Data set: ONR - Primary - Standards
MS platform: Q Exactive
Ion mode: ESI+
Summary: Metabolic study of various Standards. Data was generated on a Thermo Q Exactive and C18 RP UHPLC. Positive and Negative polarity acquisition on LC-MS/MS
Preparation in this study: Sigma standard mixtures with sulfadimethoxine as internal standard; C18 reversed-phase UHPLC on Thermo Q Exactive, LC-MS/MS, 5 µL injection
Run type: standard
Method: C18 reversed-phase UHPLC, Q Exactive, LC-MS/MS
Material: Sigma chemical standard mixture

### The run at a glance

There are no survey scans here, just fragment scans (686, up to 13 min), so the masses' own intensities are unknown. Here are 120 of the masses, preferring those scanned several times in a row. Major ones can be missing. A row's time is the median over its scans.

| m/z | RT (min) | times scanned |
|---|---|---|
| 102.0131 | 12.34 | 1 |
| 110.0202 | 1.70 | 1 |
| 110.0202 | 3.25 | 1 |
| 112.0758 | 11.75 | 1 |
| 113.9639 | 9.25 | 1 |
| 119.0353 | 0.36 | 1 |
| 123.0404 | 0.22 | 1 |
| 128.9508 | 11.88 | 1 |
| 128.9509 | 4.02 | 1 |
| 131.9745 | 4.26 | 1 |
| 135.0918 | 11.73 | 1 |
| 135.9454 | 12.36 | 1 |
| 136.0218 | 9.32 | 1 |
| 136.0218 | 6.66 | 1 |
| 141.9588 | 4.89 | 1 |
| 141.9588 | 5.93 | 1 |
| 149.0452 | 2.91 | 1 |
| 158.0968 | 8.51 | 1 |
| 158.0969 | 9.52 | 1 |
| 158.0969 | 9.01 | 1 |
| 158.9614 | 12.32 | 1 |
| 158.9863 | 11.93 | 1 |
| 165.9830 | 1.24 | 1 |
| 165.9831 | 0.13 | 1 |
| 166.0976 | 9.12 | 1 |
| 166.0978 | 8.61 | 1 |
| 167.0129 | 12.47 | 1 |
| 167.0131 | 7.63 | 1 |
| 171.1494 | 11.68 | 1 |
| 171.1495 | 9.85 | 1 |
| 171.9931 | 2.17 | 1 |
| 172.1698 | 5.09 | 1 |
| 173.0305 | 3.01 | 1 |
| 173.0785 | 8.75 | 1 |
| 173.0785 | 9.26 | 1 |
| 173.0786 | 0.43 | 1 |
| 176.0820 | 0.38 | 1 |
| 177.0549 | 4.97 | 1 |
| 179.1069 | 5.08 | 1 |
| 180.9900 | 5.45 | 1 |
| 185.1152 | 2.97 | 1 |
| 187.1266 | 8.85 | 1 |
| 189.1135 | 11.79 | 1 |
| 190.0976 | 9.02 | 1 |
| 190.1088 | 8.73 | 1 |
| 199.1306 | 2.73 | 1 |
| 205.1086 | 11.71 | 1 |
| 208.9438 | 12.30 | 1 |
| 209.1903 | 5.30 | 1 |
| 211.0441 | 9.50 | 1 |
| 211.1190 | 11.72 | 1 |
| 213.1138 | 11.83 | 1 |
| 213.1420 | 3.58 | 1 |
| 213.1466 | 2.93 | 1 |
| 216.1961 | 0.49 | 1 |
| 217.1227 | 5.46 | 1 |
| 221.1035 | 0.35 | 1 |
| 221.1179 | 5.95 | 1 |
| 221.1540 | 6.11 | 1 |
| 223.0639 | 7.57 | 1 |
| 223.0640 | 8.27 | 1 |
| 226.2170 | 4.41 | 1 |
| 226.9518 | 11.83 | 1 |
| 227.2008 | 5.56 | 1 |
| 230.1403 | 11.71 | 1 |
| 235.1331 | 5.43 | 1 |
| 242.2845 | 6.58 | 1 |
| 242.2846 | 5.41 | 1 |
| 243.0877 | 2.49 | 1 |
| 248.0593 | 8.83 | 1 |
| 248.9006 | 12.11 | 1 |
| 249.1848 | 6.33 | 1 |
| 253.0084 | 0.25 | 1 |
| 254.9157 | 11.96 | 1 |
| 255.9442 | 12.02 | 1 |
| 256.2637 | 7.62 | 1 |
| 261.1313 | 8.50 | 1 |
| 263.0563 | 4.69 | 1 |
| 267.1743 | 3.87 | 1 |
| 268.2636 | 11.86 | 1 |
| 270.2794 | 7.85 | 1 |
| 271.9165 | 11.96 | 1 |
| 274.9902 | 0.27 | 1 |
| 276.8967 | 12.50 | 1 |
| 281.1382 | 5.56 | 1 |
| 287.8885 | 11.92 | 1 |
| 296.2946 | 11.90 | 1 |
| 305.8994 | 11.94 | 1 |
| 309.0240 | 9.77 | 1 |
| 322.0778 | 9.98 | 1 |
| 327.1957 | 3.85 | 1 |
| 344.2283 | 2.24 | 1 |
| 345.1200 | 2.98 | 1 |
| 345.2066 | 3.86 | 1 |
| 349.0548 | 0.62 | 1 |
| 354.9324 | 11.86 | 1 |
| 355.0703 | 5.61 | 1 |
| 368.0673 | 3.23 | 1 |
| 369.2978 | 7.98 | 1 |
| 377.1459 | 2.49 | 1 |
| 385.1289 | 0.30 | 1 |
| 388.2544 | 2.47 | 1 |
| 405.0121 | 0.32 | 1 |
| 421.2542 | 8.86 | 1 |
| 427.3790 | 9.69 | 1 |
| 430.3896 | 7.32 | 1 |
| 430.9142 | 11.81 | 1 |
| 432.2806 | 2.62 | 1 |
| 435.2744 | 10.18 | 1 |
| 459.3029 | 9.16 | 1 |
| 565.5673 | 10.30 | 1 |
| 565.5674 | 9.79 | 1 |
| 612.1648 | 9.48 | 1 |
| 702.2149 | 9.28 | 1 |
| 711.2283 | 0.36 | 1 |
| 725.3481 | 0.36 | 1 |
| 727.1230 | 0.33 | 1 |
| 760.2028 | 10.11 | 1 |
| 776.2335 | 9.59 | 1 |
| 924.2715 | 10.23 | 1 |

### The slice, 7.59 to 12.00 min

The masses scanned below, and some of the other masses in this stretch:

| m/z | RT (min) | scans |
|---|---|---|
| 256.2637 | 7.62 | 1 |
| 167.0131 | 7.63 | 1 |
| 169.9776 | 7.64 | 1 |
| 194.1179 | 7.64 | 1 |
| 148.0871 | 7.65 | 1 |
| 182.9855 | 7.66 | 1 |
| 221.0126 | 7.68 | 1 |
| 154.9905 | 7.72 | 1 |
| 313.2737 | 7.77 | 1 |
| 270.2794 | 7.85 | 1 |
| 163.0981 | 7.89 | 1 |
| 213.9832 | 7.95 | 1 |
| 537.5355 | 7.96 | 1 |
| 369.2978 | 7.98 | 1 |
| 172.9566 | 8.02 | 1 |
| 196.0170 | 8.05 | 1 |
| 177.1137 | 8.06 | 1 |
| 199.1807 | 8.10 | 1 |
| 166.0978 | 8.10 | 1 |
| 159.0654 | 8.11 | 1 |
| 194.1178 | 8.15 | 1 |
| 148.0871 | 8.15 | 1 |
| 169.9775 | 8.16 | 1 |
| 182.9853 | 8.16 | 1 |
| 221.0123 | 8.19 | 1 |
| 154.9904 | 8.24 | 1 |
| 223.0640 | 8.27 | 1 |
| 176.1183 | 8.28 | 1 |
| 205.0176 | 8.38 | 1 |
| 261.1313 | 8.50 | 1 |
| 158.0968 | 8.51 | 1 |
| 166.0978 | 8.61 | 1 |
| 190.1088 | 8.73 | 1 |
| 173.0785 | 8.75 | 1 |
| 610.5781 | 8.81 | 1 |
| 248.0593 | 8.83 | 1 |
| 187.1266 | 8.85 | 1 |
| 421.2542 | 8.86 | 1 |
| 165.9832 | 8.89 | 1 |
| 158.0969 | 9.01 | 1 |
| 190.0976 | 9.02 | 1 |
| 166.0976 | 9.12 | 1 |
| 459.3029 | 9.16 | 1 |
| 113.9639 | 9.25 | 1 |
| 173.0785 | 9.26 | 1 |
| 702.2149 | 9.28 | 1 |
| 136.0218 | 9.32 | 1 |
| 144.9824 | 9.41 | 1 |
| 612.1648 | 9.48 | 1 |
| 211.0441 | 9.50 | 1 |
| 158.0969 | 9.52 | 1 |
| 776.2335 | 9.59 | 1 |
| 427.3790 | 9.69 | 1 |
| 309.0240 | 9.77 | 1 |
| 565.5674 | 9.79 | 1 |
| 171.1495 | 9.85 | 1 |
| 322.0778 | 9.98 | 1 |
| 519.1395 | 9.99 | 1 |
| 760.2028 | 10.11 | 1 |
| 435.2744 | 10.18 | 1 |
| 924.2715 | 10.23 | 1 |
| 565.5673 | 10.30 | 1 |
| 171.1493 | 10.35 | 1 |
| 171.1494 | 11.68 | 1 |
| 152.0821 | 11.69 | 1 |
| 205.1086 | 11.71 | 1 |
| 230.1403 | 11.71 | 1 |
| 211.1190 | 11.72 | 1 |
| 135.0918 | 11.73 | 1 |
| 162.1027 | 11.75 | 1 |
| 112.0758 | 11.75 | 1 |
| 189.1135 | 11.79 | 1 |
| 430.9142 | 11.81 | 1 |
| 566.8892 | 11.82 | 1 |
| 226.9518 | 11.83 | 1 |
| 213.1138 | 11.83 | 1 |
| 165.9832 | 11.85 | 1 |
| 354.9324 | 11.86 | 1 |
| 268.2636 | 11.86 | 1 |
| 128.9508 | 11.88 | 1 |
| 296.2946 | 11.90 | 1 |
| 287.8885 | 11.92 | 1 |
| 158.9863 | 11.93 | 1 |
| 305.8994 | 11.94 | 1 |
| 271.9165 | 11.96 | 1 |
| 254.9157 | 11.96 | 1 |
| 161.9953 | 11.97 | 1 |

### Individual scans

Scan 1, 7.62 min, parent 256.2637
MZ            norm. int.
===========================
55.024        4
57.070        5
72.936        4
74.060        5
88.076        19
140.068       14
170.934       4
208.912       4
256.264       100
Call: Likely formula C16H33NO ([M+H]+, ion C16H34NO+). Estimated probability 0.93.
Peak assignments:
  m/z 256.264 C16H34NO+ precursor
  m/z 88.076 C4H10NO+
  m/z 74.060 C3H8NO+
  m/z 57.070 C4H9+
Structure candidates for C16H33NO [M+H]+, most likely first:
  Palmitamide, CCCCCCCCCCCCCCCC(N)=O (0.16)
  something else (0.84)

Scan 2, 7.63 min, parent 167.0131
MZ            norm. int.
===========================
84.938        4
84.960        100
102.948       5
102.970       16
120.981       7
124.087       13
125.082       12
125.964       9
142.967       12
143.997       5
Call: Likely inorganic or metal-containing ion. Estimated probability 0.80.

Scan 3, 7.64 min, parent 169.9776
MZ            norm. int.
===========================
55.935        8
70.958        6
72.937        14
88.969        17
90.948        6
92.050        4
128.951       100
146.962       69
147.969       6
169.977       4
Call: Likely inorganic or metal-containing ion. Estimated probability 0.80.

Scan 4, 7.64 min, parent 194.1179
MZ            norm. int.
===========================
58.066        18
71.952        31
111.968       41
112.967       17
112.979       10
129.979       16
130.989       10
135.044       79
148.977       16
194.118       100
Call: Likely formula C11H16NO2 ([M]+, ion C11H16NO2+).

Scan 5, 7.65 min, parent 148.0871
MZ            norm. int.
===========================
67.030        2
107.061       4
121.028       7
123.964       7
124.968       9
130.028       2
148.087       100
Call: Best ion formula, uncertain: C8H10N3+. A better scan would help confirm this.

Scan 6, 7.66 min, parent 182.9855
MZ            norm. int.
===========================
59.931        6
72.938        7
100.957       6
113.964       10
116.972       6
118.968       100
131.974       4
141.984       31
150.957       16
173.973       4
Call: Likely inorganic or metal-containing ion. Estimated probability 0.80.

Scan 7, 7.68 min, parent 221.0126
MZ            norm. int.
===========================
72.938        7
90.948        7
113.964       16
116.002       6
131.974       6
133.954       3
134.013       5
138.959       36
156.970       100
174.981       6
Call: Likely inorganic or metal-containing ion. Estimated probability 0.80.

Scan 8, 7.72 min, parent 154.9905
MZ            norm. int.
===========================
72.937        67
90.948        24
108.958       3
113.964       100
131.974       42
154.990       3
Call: Likely inorganic or metal-containing ion. Estimated probability 0.80.

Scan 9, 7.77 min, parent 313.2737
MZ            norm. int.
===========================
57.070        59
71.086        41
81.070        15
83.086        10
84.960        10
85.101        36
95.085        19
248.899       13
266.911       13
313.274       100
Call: Likely the lipid MG 16:0 (C19H38O4, [M+H-H2O]+). Estimated probability 0.78.
Peak assignments:
  m/z 313.274 C19H37O3+ precursor
  m/z 95.085 C7H11+
  m/z 85.101 C6H13+
  m/z 83.086 C6H11+
  m/z 81.070 C6H9+
  m/z 71.086 C5H11+
  m/z 57.070 C4H9+

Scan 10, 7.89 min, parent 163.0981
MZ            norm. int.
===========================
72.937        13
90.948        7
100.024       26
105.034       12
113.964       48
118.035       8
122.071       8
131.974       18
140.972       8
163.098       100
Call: Best ion formula, uncertain: C8H11N4+. The call may need more than this one scan.

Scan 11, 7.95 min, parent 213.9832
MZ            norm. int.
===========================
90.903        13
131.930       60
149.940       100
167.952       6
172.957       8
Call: Likely inorganic or metal-containing ion. Estimated probability 0.80.

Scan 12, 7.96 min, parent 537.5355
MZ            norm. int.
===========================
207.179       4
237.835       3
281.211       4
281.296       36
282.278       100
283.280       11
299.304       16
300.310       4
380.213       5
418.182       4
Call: Ion formula C34H69N2O2+; adduct and structure open. A better scan would help confirm this.

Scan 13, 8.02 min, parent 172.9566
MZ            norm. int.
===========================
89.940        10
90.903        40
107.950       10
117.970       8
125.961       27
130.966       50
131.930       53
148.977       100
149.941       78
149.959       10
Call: Likely inorganic or metal-containing ion. Estimated probability 0.80.

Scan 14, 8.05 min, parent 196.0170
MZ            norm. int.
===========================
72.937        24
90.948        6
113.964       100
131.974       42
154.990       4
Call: Likely inorganic or metal-containing ion. Estimated probability 0.80.

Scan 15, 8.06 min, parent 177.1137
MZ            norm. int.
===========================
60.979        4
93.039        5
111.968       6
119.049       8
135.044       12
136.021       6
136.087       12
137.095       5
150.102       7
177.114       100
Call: Ion formula C9H13N4+; adduct and structure open. A better scan would help confirm this.

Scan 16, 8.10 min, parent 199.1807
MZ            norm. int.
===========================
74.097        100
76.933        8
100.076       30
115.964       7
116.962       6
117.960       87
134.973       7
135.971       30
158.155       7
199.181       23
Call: Likely formula C11H22N2O ([M+H]+, ion C11H23N2O+). Estimated probability 0.77.
Peak assignments:
  m/z 199.181 C11H23N2O+ precursor
  m/z 158.155 C9H20NO+ (loss of C2H3N)
  m/z 100.076 C5H10NO+ (loss of C6H13N)
  m/z 74.097 C4H12N+
Structure candidates for C11H22N2O [M+H]+, most likely first:
  3-cyclohexyl-1,1-diethylurea, CCN(CC)C(=O)NC1CCCCC1 (0.49)
  something else (0.51)

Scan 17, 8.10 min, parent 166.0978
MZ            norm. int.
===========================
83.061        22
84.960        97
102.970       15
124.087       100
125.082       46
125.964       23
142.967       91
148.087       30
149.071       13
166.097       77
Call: Likely formula C8H11N3O ([M+H]+, ion C8H12N3O+).

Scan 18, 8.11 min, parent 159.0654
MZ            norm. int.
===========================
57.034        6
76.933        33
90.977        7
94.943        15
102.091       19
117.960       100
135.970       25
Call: Likely inorganic or metal-containing ion. Estimated probability 0.80.

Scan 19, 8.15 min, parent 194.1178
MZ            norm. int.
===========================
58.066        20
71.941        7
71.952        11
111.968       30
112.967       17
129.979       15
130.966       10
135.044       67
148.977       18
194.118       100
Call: Likely formula C11H16NO2 ([M]+, ion C11H16NO2+).

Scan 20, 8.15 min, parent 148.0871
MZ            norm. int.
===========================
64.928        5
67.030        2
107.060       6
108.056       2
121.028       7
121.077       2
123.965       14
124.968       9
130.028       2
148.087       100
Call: Best ion formula, uncertain: C8H10N3+.

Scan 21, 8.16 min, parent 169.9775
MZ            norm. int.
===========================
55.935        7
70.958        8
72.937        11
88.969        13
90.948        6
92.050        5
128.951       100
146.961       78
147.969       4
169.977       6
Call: Likely inorganic or metal-containing ion. Estimated probability 0.80.

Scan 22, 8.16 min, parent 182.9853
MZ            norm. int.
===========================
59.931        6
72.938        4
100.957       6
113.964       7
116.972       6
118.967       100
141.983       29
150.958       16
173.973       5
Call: Likely inorganic or metal-containing ion. Estimated probability 0.80.

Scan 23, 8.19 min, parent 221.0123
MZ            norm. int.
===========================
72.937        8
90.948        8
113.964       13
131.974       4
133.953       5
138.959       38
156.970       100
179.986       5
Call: Likely inorganic or metal-containing ion. Estimated probability 0.80.

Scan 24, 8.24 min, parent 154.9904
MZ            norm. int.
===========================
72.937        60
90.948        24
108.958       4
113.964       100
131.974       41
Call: Likely inorganic or metal-containing ion. Estimated probability 0.80.

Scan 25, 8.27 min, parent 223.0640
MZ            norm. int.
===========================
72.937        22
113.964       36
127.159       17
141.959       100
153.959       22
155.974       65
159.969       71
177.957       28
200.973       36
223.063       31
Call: Likely inorganic or metal-containing ion. Estimated probability 0.80.

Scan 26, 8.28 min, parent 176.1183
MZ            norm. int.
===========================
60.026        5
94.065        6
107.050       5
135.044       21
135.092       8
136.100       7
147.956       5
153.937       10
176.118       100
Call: Best ion formula, uncertain: C10H14N3+. The call may need more than this one scan.

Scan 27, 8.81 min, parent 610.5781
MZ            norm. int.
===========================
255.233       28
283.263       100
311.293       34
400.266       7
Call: Ion formula C38H76NO4+; adduct and structure open. Estimated probability 0.98.
Peak assignments:
  m/z 283.263 C18H35O2+
  m/z 255.233 C16H31O2+

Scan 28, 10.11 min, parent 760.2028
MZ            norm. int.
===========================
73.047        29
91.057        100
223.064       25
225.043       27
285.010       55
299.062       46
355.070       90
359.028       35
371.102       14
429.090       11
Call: Likely siloxane background ion. Estimated probability 0.95.

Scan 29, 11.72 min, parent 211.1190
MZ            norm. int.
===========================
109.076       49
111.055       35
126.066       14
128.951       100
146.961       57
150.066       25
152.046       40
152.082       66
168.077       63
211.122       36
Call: Best ion formula, uncertain: C9H15N4O2+. This ion alone may not settle the call. Estimated probability 0.71.
Peak assignments:
  m/z 168.077 C7H10N3O2+ (loss of C2H5N)
  m/z 152.082 C7H10N3O+ (loss of C2H5NO)
  m/z 152.046 C6H6N3O2+ (loss of C3H9N)
  m/z 150.066 C7H8N3O+ (loss of C2H7NO)
  m/z 126.066 C5H8N3O+ (loss of C4H7NO)
  m/z 111.055 C5H7N2O+
  m/z 109.076 C6H9N2+

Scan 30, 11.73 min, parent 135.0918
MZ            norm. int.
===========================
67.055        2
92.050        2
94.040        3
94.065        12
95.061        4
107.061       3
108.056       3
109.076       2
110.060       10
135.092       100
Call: Ion formula C8H11N2+; adduct and structure open. Estimated probability 0.99.
Peak assignments:
  m/z 135.092 C8H11N2+ precursor
  m/z 109.076 C6H9N2+ (loss of C2H2)
  m/z 107.061 C6H7N2+ (loss of C2H4)
  m/z 95.061 C5H7N2+ (loss of C3H4)
  m/z 94.065 C6H8N+ (loss of C2H3N)
  m/z 92.050 C6H6N+ (loss of C2H5N)
  m/z 67.055 C5H7+ (loss of C3H4N2)

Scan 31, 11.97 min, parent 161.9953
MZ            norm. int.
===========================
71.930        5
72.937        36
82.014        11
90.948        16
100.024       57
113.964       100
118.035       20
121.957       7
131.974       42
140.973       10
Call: Likely inorganic or metal-containing ion. Estimated probability 0.80.

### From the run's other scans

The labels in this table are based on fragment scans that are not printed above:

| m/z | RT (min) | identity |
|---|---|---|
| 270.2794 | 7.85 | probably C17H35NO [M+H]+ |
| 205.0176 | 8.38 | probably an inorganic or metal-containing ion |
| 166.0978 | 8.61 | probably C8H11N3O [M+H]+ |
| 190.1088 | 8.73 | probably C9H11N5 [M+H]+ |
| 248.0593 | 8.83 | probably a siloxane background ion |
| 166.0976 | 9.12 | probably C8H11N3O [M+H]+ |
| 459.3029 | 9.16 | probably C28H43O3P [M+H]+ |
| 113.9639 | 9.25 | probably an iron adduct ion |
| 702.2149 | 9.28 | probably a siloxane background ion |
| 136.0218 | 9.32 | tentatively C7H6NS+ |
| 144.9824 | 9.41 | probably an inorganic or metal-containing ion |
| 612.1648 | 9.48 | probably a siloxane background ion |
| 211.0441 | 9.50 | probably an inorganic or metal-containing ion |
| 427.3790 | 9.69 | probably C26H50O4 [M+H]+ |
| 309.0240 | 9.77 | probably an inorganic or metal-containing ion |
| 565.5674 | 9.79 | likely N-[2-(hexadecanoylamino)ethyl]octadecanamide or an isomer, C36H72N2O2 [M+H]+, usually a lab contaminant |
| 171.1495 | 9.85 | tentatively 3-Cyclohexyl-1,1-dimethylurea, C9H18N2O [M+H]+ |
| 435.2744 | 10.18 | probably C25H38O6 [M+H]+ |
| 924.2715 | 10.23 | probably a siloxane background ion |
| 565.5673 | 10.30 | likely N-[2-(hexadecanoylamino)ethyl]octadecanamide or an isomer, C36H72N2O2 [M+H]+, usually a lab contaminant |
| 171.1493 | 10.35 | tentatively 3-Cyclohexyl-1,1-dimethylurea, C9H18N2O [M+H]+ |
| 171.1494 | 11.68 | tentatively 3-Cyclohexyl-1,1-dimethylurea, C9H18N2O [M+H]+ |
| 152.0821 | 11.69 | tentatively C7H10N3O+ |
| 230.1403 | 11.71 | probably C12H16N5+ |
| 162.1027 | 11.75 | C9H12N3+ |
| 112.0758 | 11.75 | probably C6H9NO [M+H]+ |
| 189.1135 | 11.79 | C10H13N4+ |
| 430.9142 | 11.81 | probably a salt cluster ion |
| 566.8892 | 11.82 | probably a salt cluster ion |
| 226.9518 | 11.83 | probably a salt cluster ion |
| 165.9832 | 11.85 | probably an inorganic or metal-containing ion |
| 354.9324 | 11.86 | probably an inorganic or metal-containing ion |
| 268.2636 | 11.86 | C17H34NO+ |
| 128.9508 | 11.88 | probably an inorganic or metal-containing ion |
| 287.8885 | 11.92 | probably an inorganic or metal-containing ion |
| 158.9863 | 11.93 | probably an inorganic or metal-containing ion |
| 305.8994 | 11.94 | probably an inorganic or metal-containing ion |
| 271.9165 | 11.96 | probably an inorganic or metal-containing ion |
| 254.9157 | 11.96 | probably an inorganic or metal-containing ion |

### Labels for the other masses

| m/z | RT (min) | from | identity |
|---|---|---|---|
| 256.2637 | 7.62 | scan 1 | probably C16H33NO [M+H]+ |
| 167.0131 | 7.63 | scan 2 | probably an inorganic or metal-containing ion |
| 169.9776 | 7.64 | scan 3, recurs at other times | probably an inorganic or metal-containing ion (perhaps background, or a peak's tail) |
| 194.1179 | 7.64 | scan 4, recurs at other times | probably C11H16NO2 [M]+ (perhaps background, or a peak's tail) |
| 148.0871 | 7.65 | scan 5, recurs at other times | tentatively C8H10N3+ (perhaps background, or a peak's tail) |
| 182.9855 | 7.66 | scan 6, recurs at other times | probably an inorganic or metal-containing ion (perhaps background, or a peak's tail) |
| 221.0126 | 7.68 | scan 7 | probably an inorganic or metal-containing ion |
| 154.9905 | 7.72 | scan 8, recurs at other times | probably an inorganic or metal-containing ion (perhaps background, or a peak's tail) |
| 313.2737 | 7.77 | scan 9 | likely MG 16:0, C19H38O4 [M+H-H2O]+ |
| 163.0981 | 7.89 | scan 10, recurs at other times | tentatively C8H11N4+ (perhaps background, or a peak's tail) |
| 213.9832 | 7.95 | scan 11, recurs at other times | probably an inorganic or metal-containing ion (perhaps background, or a peak's tail) |
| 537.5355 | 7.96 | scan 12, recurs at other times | probably C34H69N2O2+ (perhaps background, or a peak's tail) |
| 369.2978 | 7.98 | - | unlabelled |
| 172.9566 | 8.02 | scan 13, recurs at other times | probably an inorganic or metal-containing ion (perhaps background, or a peak's tail) |
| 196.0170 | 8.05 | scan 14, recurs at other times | probably an inorganic or metal-containing ion (perhaps background, or a peak's tail) |
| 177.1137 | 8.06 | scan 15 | probably C9H13N4+ |
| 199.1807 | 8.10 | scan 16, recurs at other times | probably C11H22N2O [M+H]+ (perhaps background, or a peak's tail) |
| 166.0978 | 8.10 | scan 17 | probably C8H11N3O [M+H]+ |
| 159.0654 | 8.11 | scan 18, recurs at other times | probably an inorganic or metal-containing ion (perhaps background, or a peak's tail) |
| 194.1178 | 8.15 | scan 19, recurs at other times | probably C11H16NO2 [M]+ (perhaps background, or a peak's tail) |
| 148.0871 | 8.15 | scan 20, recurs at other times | tentatively C8H10N3+ (perhaps background, or a peak's tail) |
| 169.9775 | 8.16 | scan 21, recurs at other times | probably an inorganic or metal-containing ion (perhaps background, or a peak's tail) |
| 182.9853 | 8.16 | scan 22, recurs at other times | probably an inorganic or metal-containing ion (perhaps background, or a peak's tail) |
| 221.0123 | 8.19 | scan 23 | probably an inorganic or metal-containing ion |
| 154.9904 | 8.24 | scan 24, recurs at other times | probably an inorganic or metal-containing ion (perhaps background, or a peak's tail) |
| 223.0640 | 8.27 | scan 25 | probably an inorganic or metal-containing ion |
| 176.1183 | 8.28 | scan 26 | tentatively C10H14N3+ |
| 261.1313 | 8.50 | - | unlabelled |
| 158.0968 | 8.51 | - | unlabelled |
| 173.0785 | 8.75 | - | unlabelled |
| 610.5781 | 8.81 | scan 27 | C38H76NO4+ |
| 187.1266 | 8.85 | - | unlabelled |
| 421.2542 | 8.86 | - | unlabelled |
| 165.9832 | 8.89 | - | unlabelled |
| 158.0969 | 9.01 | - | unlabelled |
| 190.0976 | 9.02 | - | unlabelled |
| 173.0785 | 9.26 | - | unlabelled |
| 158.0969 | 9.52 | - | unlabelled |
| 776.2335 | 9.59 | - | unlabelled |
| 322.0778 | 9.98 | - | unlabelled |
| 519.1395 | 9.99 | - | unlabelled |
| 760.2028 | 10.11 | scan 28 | probably a siloxane background ion |
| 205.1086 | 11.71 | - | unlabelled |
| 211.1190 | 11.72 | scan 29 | tentatively C9H15N4O2+ |
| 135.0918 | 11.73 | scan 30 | C8H11N2+ |
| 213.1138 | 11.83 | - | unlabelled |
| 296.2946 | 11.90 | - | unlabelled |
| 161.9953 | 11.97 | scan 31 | probably an inorganic or metal-containing ion |